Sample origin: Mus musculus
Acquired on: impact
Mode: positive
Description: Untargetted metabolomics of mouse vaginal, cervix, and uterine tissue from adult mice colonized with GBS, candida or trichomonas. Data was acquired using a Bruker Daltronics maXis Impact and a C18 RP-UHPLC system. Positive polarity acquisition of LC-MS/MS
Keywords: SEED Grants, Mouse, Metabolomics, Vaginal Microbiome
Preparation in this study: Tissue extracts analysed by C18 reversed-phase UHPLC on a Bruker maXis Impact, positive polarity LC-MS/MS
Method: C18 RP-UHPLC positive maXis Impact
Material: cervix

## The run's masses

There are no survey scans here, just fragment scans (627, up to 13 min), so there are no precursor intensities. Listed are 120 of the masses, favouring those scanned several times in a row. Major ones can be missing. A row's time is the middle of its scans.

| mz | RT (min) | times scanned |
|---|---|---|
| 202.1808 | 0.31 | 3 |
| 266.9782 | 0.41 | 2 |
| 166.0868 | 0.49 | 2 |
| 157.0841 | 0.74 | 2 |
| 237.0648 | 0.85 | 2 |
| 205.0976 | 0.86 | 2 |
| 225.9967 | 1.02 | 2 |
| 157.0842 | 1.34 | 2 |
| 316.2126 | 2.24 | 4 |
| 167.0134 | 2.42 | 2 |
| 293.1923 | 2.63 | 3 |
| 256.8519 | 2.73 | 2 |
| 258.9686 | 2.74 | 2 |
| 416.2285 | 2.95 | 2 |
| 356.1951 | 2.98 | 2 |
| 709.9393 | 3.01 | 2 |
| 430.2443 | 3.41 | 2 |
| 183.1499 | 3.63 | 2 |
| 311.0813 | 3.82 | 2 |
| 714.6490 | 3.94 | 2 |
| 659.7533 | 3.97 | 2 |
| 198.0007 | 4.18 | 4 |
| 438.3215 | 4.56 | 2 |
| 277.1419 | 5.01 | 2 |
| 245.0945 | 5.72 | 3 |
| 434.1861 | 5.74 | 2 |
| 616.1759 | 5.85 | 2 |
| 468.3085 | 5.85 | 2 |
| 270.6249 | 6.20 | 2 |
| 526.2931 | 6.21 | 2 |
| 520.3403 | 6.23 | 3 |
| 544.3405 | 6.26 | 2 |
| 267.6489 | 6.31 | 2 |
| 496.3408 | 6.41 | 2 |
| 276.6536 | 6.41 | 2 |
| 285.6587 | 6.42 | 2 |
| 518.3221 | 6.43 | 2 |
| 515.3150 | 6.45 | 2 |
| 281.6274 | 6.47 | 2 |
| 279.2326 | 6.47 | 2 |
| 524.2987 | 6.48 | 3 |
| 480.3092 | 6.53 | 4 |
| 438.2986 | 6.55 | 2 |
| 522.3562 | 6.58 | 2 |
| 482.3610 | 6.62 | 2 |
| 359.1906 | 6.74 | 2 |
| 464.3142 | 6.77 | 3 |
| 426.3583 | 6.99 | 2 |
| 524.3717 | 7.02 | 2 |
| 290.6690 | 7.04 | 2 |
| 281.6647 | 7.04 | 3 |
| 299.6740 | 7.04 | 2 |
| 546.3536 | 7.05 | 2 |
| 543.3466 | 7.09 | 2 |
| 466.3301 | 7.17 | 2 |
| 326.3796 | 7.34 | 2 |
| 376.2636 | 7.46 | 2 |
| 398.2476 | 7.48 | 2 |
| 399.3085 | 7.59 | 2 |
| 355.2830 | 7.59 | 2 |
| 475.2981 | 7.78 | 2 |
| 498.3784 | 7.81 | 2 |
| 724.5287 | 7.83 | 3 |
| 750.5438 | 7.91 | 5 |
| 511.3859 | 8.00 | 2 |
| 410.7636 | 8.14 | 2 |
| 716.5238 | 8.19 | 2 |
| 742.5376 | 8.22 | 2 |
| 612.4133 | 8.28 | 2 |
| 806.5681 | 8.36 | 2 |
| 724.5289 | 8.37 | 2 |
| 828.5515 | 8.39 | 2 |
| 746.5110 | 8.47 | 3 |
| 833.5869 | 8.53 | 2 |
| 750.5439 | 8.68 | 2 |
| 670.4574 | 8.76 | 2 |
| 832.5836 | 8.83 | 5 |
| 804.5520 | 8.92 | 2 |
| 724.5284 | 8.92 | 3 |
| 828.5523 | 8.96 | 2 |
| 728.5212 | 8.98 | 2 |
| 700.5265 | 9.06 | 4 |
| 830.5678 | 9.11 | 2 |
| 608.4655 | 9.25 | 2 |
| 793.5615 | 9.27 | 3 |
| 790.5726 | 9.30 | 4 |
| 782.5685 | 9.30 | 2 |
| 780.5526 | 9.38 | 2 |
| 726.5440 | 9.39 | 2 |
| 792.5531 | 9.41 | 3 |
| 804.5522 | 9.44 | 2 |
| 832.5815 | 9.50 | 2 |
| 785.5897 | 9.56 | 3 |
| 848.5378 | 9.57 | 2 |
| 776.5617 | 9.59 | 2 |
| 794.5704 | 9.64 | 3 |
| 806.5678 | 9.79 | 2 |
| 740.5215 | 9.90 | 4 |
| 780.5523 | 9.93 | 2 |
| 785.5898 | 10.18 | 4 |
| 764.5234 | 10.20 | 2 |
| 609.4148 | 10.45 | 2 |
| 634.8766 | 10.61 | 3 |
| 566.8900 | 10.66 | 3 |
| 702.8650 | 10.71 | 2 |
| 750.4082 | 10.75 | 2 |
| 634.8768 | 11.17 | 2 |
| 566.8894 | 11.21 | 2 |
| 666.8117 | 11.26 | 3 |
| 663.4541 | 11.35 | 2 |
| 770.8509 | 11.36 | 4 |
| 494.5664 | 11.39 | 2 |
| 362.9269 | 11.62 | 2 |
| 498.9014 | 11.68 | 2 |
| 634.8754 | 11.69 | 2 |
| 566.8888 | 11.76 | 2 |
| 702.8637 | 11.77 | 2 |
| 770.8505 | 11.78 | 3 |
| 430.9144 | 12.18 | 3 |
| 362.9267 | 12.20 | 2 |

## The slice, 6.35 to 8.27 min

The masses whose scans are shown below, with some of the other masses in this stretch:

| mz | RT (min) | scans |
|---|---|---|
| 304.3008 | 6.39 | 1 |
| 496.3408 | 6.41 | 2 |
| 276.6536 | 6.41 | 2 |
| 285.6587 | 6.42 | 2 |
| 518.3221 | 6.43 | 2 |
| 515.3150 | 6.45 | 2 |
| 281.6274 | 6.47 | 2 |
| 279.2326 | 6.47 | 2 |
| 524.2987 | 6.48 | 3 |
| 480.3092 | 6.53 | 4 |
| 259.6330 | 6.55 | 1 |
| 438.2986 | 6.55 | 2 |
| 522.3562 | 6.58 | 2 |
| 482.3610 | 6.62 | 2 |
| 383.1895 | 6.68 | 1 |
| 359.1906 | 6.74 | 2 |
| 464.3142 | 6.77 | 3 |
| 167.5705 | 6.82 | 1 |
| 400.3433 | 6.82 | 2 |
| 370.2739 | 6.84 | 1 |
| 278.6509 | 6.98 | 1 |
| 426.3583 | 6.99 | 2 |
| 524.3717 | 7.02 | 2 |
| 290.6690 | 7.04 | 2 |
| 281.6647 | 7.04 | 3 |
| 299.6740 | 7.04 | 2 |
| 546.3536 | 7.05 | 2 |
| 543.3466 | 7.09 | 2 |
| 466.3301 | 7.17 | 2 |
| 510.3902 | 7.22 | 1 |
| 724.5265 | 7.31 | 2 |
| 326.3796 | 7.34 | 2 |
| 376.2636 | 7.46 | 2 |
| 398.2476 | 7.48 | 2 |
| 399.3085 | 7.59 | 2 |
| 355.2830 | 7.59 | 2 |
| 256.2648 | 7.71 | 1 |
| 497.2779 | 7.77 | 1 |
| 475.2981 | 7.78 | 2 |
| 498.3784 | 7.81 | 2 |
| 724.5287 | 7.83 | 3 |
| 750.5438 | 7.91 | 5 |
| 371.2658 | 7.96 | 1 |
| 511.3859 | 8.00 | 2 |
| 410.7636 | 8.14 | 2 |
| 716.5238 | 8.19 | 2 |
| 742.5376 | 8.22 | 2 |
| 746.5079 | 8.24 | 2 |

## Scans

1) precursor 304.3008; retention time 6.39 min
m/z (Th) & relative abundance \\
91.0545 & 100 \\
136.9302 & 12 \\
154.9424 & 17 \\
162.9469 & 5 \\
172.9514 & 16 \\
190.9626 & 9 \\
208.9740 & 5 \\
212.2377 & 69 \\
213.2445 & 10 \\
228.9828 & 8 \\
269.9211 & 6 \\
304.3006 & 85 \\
[M]+ of C21H38N; a weak lead is Benzododecinium, CCCCCCCCCCCC[N+](C)(C)Cc1ccccc1 or something close to it. This spectrum alone may not be enough to confirm it. Confidence 0.51.
Peak assignments: 304.3006: precursor | 212.2377: C14H30N+ loss of C7H8 | 91.0545: C7H7+

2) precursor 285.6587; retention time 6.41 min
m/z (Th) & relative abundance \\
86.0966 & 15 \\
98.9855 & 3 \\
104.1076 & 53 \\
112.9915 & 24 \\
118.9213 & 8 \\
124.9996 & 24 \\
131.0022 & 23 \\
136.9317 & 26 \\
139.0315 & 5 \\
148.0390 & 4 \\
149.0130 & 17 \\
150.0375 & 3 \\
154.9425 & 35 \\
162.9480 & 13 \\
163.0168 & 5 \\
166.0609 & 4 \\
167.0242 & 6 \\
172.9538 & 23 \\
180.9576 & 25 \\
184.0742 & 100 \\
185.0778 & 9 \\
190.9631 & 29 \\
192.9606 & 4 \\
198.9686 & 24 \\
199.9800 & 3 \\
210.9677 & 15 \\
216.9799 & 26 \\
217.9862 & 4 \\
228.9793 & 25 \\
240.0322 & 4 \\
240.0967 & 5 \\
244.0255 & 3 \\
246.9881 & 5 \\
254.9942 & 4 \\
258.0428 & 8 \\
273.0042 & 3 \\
Reads as inorganic or metal-containing ion. This scan alone may not settle the call. Confidence 0.76.

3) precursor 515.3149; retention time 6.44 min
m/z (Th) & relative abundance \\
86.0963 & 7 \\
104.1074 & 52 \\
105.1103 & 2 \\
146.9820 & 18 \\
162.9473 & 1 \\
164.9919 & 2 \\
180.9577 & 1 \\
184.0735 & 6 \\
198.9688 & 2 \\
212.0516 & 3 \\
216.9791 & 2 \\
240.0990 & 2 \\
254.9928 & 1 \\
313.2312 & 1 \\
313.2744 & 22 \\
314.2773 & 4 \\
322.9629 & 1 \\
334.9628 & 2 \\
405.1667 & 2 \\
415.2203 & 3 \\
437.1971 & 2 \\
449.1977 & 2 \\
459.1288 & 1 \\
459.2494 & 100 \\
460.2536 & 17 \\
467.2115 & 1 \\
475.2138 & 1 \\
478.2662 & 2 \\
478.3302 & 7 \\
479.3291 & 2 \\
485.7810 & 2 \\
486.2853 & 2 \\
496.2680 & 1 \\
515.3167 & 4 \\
Fragments with one fitting formula: 104.1074 C5H14NO+, 86.0963 C5H12N+. Often a marker: 104.1074 (choline); isomers are possible. No formula scored well. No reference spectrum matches.

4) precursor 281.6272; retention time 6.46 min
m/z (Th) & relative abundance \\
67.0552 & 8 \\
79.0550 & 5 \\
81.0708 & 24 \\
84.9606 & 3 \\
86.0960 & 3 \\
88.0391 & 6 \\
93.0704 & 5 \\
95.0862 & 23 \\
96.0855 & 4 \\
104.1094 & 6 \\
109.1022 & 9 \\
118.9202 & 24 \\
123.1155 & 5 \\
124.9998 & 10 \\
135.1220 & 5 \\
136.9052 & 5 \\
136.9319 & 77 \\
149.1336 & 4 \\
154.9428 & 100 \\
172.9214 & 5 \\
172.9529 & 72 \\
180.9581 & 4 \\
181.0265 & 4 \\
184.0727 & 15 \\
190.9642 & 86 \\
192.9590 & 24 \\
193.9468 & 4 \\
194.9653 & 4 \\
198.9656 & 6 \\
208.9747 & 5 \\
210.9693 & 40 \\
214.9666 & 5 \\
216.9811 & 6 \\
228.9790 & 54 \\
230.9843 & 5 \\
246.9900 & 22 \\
Reads as inorganic or metal-containing ion. Confidence 0.80.

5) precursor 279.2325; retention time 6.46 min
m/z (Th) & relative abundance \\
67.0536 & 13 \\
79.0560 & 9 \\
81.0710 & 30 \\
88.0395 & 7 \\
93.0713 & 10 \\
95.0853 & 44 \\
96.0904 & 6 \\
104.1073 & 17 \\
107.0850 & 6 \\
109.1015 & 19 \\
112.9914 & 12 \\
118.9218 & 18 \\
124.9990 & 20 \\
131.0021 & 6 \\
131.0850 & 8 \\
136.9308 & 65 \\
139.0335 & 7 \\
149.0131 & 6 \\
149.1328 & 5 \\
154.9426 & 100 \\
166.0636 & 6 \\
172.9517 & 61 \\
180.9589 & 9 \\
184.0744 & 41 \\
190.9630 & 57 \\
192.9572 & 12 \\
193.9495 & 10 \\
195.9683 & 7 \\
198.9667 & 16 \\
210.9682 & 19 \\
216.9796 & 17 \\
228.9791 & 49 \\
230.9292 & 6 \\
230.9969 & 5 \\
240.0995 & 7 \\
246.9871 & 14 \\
Fragments with one fitting formula: 149.1328 C11H17+, 109.1015 C8H13+, 95.0853 C7H11+. No formula scored well. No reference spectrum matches.

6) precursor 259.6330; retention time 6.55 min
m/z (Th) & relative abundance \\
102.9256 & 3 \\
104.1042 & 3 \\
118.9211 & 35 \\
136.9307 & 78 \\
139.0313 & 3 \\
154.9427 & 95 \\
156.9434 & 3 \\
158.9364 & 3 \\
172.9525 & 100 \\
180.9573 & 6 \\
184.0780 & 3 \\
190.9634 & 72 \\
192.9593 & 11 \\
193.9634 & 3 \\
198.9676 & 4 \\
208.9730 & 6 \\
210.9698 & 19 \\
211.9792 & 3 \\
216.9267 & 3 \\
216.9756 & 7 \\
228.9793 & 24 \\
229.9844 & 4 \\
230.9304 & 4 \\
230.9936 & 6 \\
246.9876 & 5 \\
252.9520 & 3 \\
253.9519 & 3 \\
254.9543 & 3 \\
Reads as inorganic or metal-containing ion. Confidence 0.80.

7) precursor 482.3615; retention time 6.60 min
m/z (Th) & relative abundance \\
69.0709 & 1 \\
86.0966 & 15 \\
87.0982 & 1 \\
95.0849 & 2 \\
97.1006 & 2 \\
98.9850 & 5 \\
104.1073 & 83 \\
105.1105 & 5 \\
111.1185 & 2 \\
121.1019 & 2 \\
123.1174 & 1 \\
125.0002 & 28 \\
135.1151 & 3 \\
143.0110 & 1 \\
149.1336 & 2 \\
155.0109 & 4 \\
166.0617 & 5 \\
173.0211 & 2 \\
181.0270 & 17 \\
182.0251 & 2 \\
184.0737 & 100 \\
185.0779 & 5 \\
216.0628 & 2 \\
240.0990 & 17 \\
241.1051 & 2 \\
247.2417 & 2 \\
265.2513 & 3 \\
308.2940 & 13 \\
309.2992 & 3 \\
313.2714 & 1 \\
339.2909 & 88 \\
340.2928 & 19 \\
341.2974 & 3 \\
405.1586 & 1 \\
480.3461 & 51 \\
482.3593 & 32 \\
Probably LPC O-16:0, C24H52NO6P, as [M+H]+. Confidence 0.75.
Peak assignments: 482.3593: precursor | 339.2909: C21H39O3+ | 184.0737: C5H15NO4P+ | 181.0270: C5H10O5P+ | 125.0002: C2H6O4P+ | 104.1073: C5H14NO+ | 98.9850: H4O4P+ | 86.0966: C5H12N+

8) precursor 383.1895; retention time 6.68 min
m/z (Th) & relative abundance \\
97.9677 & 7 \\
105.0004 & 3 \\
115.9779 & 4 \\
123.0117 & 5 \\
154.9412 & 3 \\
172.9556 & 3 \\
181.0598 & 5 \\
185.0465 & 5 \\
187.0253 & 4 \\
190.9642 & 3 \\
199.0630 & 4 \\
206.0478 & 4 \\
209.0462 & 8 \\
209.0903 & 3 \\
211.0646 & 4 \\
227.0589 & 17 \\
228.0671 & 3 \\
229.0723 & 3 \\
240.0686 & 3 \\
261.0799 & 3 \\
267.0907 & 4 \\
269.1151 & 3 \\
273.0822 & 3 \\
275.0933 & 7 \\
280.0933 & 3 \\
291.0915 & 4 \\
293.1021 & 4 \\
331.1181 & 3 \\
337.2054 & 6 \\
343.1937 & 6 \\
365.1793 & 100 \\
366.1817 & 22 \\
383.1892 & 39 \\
Neutral losses: H2O to 365.1793. Candidate ion formulas, none certain: C21H24FN4O2+ 0.22. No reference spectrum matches.

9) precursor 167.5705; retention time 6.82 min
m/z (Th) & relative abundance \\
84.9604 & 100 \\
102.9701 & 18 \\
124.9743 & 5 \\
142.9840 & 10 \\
Reads as inorganic or metal-containing ion. Confidence 0.80.

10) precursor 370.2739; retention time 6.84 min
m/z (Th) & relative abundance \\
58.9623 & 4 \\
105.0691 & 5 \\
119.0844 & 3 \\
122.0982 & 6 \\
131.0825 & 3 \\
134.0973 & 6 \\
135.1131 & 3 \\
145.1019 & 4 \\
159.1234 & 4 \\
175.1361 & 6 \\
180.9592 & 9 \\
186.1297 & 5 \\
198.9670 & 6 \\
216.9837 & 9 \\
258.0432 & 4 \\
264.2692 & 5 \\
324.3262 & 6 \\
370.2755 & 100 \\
Tentative composition C24H36NO2+. This scan alone may not settle the call.

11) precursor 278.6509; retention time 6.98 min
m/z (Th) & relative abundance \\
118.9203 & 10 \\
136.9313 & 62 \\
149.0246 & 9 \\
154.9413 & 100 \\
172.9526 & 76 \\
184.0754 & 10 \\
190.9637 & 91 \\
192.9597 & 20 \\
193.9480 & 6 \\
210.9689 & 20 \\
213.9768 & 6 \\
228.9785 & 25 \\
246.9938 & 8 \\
Reads as inorganic or metal-containing ion. Confidence 0.80.

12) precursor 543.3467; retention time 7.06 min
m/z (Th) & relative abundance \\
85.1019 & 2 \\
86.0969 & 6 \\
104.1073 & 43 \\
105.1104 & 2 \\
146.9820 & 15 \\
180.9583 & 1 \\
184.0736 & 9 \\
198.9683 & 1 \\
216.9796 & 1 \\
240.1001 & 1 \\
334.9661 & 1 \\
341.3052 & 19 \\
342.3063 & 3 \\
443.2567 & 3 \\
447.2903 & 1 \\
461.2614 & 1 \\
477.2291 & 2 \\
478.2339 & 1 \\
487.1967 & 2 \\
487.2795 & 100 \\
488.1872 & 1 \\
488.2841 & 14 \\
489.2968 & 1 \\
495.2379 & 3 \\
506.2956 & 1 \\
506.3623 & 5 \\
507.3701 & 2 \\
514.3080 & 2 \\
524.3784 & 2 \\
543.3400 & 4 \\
Fragments with one fitting formula: 104.1073 C5H14NO+, 86.0969 C5H12N+. Often a marker: 104.1073 (choline); isomers are possible. No formula scored well. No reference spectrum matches.

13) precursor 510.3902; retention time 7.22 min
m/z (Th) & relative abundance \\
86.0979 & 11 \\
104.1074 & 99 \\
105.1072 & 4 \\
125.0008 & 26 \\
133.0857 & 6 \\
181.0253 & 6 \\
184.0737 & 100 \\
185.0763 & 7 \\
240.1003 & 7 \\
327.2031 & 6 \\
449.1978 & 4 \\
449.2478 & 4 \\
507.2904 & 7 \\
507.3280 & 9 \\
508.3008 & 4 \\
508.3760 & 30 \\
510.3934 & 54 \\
Probably LPC O-18:0, C26H56NO6P, as [M+H]+. Confidence 0.75.
Peak assignments: 510.3934: precursor | 240.1003: C8H19NO5P+ | 184.0737: C5H15NO4P+ | 125.0008: C2H6O4P+ | 104.1074: C5H14NO+

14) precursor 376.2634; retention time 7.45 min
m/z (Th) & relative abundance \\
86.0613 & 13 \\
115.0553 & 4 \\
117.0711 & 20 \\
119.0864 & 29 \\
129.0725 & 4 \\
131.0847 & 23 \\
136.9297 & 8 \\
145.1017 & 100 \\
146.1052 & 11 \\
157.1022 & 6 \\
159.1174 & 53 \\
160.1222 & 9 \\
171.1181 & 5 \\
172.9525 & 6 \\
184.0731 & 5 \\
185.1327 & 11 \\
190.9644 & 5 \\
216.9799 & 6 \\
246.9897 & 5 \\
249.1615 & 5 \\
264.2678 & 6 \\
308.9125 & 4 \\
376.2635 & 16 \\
Fragments with one fitting formula: 159.1174 C12H15+, 157.1022 C12H13+, 145.1017 C11H13+, 119.0864 C9H11+. Candidate ion formulas, none certain: C26H34NO+ 0.48. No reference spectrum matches.

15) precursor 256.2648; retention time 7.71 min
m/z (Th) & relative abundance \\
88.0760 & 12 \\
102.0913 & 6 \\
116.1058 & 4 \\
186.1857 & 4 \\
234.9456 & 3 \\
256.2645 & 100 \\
Ion C16H34NO+, likely [M+H]+ of C16H33NO; structure open. This scan alone may not settle the call. Confidence 0.71.
Chance of each structure for C16H33NO [M+H]+: N-heptyl-7-methyloctanamide, CCCCCCCNC(=O)CCCCCC(C)C, p=24% | N-heptylnonanamide, CCCCCCCCC(=O)NCCCCCCC, p=12% | N-tetradecylacetamide, CCCCCCCCCCCCCCNC(C)=O, p=7% | N-(12-methyltridecyl)acetamide, CC(=O)NCCCCCCCCCCCC(C)C, p=7% | Palmitamide, CCCCCCCCCCCCCCCC(N)=O, p=4% | not listed, p=46%
Peak assignments: 256.2645: precursor | 186.1857: C11H24NO+ loss of C5H10 | 102.0913: C5H12NO+ loss of C11H22 | 88.0760: C4H10NO+ loss of C12H24

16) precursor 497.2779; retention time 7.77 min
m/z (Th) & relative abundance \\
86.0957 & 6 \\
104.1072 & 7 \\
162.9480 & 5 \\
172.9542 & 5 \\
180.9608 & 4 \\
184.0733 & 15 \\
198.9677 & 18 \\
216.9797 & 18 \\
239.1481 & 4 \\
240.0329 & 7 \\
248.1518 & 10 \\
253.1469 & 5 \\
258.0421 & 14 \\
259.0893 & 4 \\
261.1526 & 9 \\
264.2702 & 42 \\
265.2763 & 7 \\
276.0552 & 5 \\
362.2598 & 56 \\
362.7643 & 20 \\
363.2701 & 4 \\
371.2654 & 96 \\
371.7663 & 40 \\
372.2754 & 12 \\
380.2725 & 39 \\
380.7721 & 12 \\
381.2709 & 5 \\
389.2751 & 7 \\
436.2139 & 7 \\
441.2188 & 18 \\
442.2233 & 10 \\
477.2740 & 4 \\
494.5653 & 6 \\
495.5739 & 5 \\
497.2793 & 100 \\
Tentative composition C24H41N4O5S+. This scan alone may not settle the call. Confidence 0.57.
Chance of each structure for C24H40N4O5S [M+H]+: Cc1c(C)c(S(=O)(=O)NC(N)=NCCCC(N)C(=O)OC(C)(C)C)c(C)c2c1OC(C)(C)CC2, p=31% | not listed, p=69%
Peak assignments: 497.2793: precursor | 441.2188: C20H33N4O5S+ loss of C4H8 | 389.2751: C22H37N4S+ loss of C2H4O5 | 372.2754: C20H38NO5+ loss of C4H3N3S | 371.2654: C18H35N4O4+ loss of C6H6OS | 264.2702: C18H34N+ | 261.1526: C13H25O3S+ | 258.0421: C8H10N4O4S+• | 248.1518: C14H20N2O2+• | 240.0329: C10H10NO4S+ | 216.9797: C5H3N3O5S+• | 104.1072: C5H14NO+ | 86.0957: C5H12N+

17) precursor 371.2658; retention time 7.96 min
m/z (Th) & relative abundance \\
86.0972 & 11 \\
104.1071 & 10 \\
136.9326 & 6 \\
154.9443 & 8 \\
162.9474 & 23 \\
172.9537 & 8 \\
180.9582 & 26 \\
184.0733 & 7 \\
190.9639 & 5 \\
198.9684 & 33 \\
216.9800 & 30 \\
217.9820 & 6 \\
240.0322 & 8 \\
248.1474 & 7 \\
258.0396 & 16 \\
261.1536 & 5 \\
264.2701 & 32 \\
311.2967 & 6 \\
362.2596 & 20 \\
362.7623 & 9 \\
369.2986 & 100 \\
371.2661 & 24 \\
Fragments with one fitting formula: 104.1071 C5H14NO+, 86.0972 C5H12N+. No formula scored well. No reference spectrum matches.

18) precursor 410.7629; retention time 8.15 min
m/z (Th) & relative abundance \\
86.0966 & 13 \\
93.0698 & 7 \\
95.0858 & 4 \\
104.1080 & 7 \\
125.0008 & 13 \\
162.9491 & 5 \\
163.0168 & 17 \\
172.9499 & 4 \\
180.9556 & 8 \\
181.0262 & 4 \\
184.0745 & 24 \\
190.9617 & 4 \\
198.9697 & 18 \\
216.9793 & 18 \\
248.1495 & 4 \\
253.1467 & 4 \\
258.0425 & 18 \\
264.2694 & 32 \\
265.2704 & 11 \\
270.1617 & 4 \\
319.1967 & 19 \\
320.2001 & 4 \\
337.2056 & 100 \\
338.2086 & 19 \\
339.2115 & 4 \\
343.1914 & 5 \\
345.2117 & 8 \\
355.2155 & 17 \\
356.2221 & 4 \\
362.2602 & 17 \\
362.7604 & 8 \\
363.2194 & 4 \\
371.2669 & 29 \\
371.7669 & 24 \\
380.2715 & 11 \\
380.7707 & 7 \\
Fragments with one fitting formula: 93.0698 C7H9+, 86.0966 C5H12N+. No formula scored well. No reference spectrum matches.

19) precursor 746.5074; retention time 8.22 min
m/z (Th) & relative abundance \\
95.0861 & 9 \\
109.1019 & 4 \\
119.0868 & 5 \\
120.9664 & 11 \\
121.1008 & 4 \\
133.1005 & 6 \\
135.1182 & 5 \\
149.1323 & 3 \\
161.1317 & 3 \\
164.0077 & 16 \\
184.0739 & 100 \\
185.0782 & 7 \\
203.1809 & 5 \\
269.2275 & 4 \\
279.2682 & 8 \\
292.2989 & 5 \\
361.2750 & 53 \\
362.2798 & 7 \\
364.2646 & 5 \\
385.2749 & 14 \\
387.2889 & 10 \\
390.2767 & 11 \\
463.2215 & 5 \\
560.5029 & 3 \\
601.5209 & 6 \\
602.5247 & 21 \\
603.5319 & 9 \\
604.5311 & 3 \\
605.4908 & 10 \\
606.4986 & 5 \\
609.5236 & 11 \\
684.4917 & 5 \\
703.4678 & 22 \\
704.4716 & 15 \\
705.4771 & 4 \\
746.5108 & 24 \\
Tentative composition C41H74NNaO7P+. Confidence 0.59.
Peak assignments: 746.5108: precursor | 703.4678: C39H69NaO7P+ loss of C2H5N | 609.5236: C39H70NaO3+ loss of C2H4NO4P | 606.4986: C35H70NNaO3P+ loss of C6H4O4 | 605.4908: C39H66NaO3+ loss of C2H8NO4P | 601.5209: C39H69O4+ loss of C2H5NNaO3P | 387.2889: C23H40NaO3+ | 385.2749: C25H37O3+ | 364.2646: C25H34NO+ | 361.2750: C23H37O3+ | 292.2989: C18H39NNa+ | 279.2682: C19H35O+ | 203.1809: C15H23+ | 164.0077: C6H5NaO4+• | 135.1182: C10H15+ | 121.1008: C9H13+ | 119.0868: C9H11+ | 109.1019: C8H13+ | 95.0861: C7H11+

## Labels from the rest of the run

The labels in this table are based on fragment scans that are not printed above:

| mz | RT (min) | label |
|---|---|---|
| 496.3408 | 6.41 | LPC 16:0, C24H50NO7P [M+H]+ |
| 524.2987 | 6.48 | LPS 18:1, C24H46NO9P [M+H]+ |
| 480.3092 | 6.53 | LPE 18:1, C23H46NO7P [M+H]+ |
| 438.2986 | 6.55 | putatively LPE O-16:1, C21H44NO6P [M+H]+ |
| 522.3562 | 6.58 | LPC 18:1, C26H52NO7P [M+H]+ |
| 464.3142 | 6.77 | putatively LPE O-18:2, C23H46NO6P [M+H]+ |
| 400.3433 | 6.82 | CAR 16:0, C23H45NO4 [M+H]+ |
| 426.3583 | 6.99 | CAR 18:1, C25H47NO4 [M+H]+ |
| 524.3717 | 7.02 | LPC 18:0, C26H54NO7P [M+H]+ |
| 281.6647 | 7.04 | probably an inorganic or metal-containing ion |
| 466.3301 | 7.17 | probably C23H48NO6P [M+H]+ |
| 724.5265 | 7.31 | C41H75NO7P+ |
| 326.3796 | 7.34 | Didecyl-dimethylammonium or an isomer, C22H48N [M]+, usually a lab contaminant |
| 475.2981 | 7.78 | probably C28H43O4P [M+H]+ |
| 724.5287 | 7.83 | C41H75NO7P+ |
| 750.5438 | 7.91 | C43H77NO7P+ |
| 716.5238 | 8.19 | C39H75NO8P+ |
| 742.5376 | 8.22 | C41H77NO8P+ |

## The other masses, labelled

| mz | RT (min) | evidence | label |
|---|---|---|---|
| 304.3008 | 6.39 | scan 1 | tentatively Benzododecinium or an isomer, C21H38N [M]+, usually a lab contaminant |
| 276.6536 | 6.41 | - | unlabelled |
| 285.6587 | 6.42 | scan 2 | probably an inorganic or metal-containing ion |
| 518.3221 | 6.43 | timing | probably [M+Na]+ of the molecule that gives 496.3408 (LPC 16:0) |
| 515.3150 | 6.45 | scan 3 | unlabelled |
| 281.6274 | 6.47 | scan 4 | probably an inorganic or metal-containing ion |
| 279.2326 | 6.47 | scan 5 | unlabelled |
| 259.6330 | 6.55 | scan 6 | probably an inorganic or metal-containing ion |
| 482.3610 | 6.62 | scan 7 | likely LPC O-16:0, C24H52NO6P [M+H]+ |
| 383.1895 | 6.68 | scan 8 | unlabelled |
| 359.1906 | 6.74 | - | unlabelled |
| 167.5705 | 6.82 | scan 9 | probably an inorganic or metal-containing ion |
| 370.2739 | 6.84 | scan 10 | tentatively C24H36NO2+ |
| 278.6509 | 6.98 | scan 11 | probably an inorganic or metal-containing ion |
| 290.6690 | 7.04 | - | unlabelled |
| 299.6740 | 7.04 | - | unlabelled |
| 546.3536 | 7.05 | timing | probably [M+Na]+ of the molecule that gives 524.3717 (LPC 18:0) |
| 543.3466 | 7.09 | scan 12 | unlabelled |
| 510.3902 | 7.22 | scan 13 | likely LPC O-18:0, C26H56NO6P [M+H]+ |
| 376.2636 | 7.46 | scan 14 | unlabelled |
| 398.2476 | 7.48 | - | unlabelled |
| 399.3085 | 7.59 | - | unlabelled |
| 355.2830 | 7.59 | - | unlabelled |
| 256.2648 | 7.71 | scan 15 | probably C16H33NO [M+H]+ |
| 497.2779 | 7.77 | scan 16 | tentatively C24H41N4O5S+ |
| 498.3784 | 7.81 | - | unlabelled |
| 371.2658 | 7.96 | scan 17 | unlabelled |
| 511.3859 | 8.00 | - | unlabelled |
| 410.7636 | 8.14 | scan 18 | unlabelled |
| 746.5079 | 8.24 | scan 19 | tentatively C41H74NNaO7P+ |

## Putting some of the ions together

- At 6.41 min, 2 masses probably come from one molecule, LPC 16:0 (C24H50NO7P): 496.3408 [M+H]+ and 518.3221 [M+Na]+.
- At 7.02 min, 2 masses probably come from one molecule, LPC 18:0 (C26H54NO7P): 524.3717 [M+H]+ and 546.3536 [M+Na]+.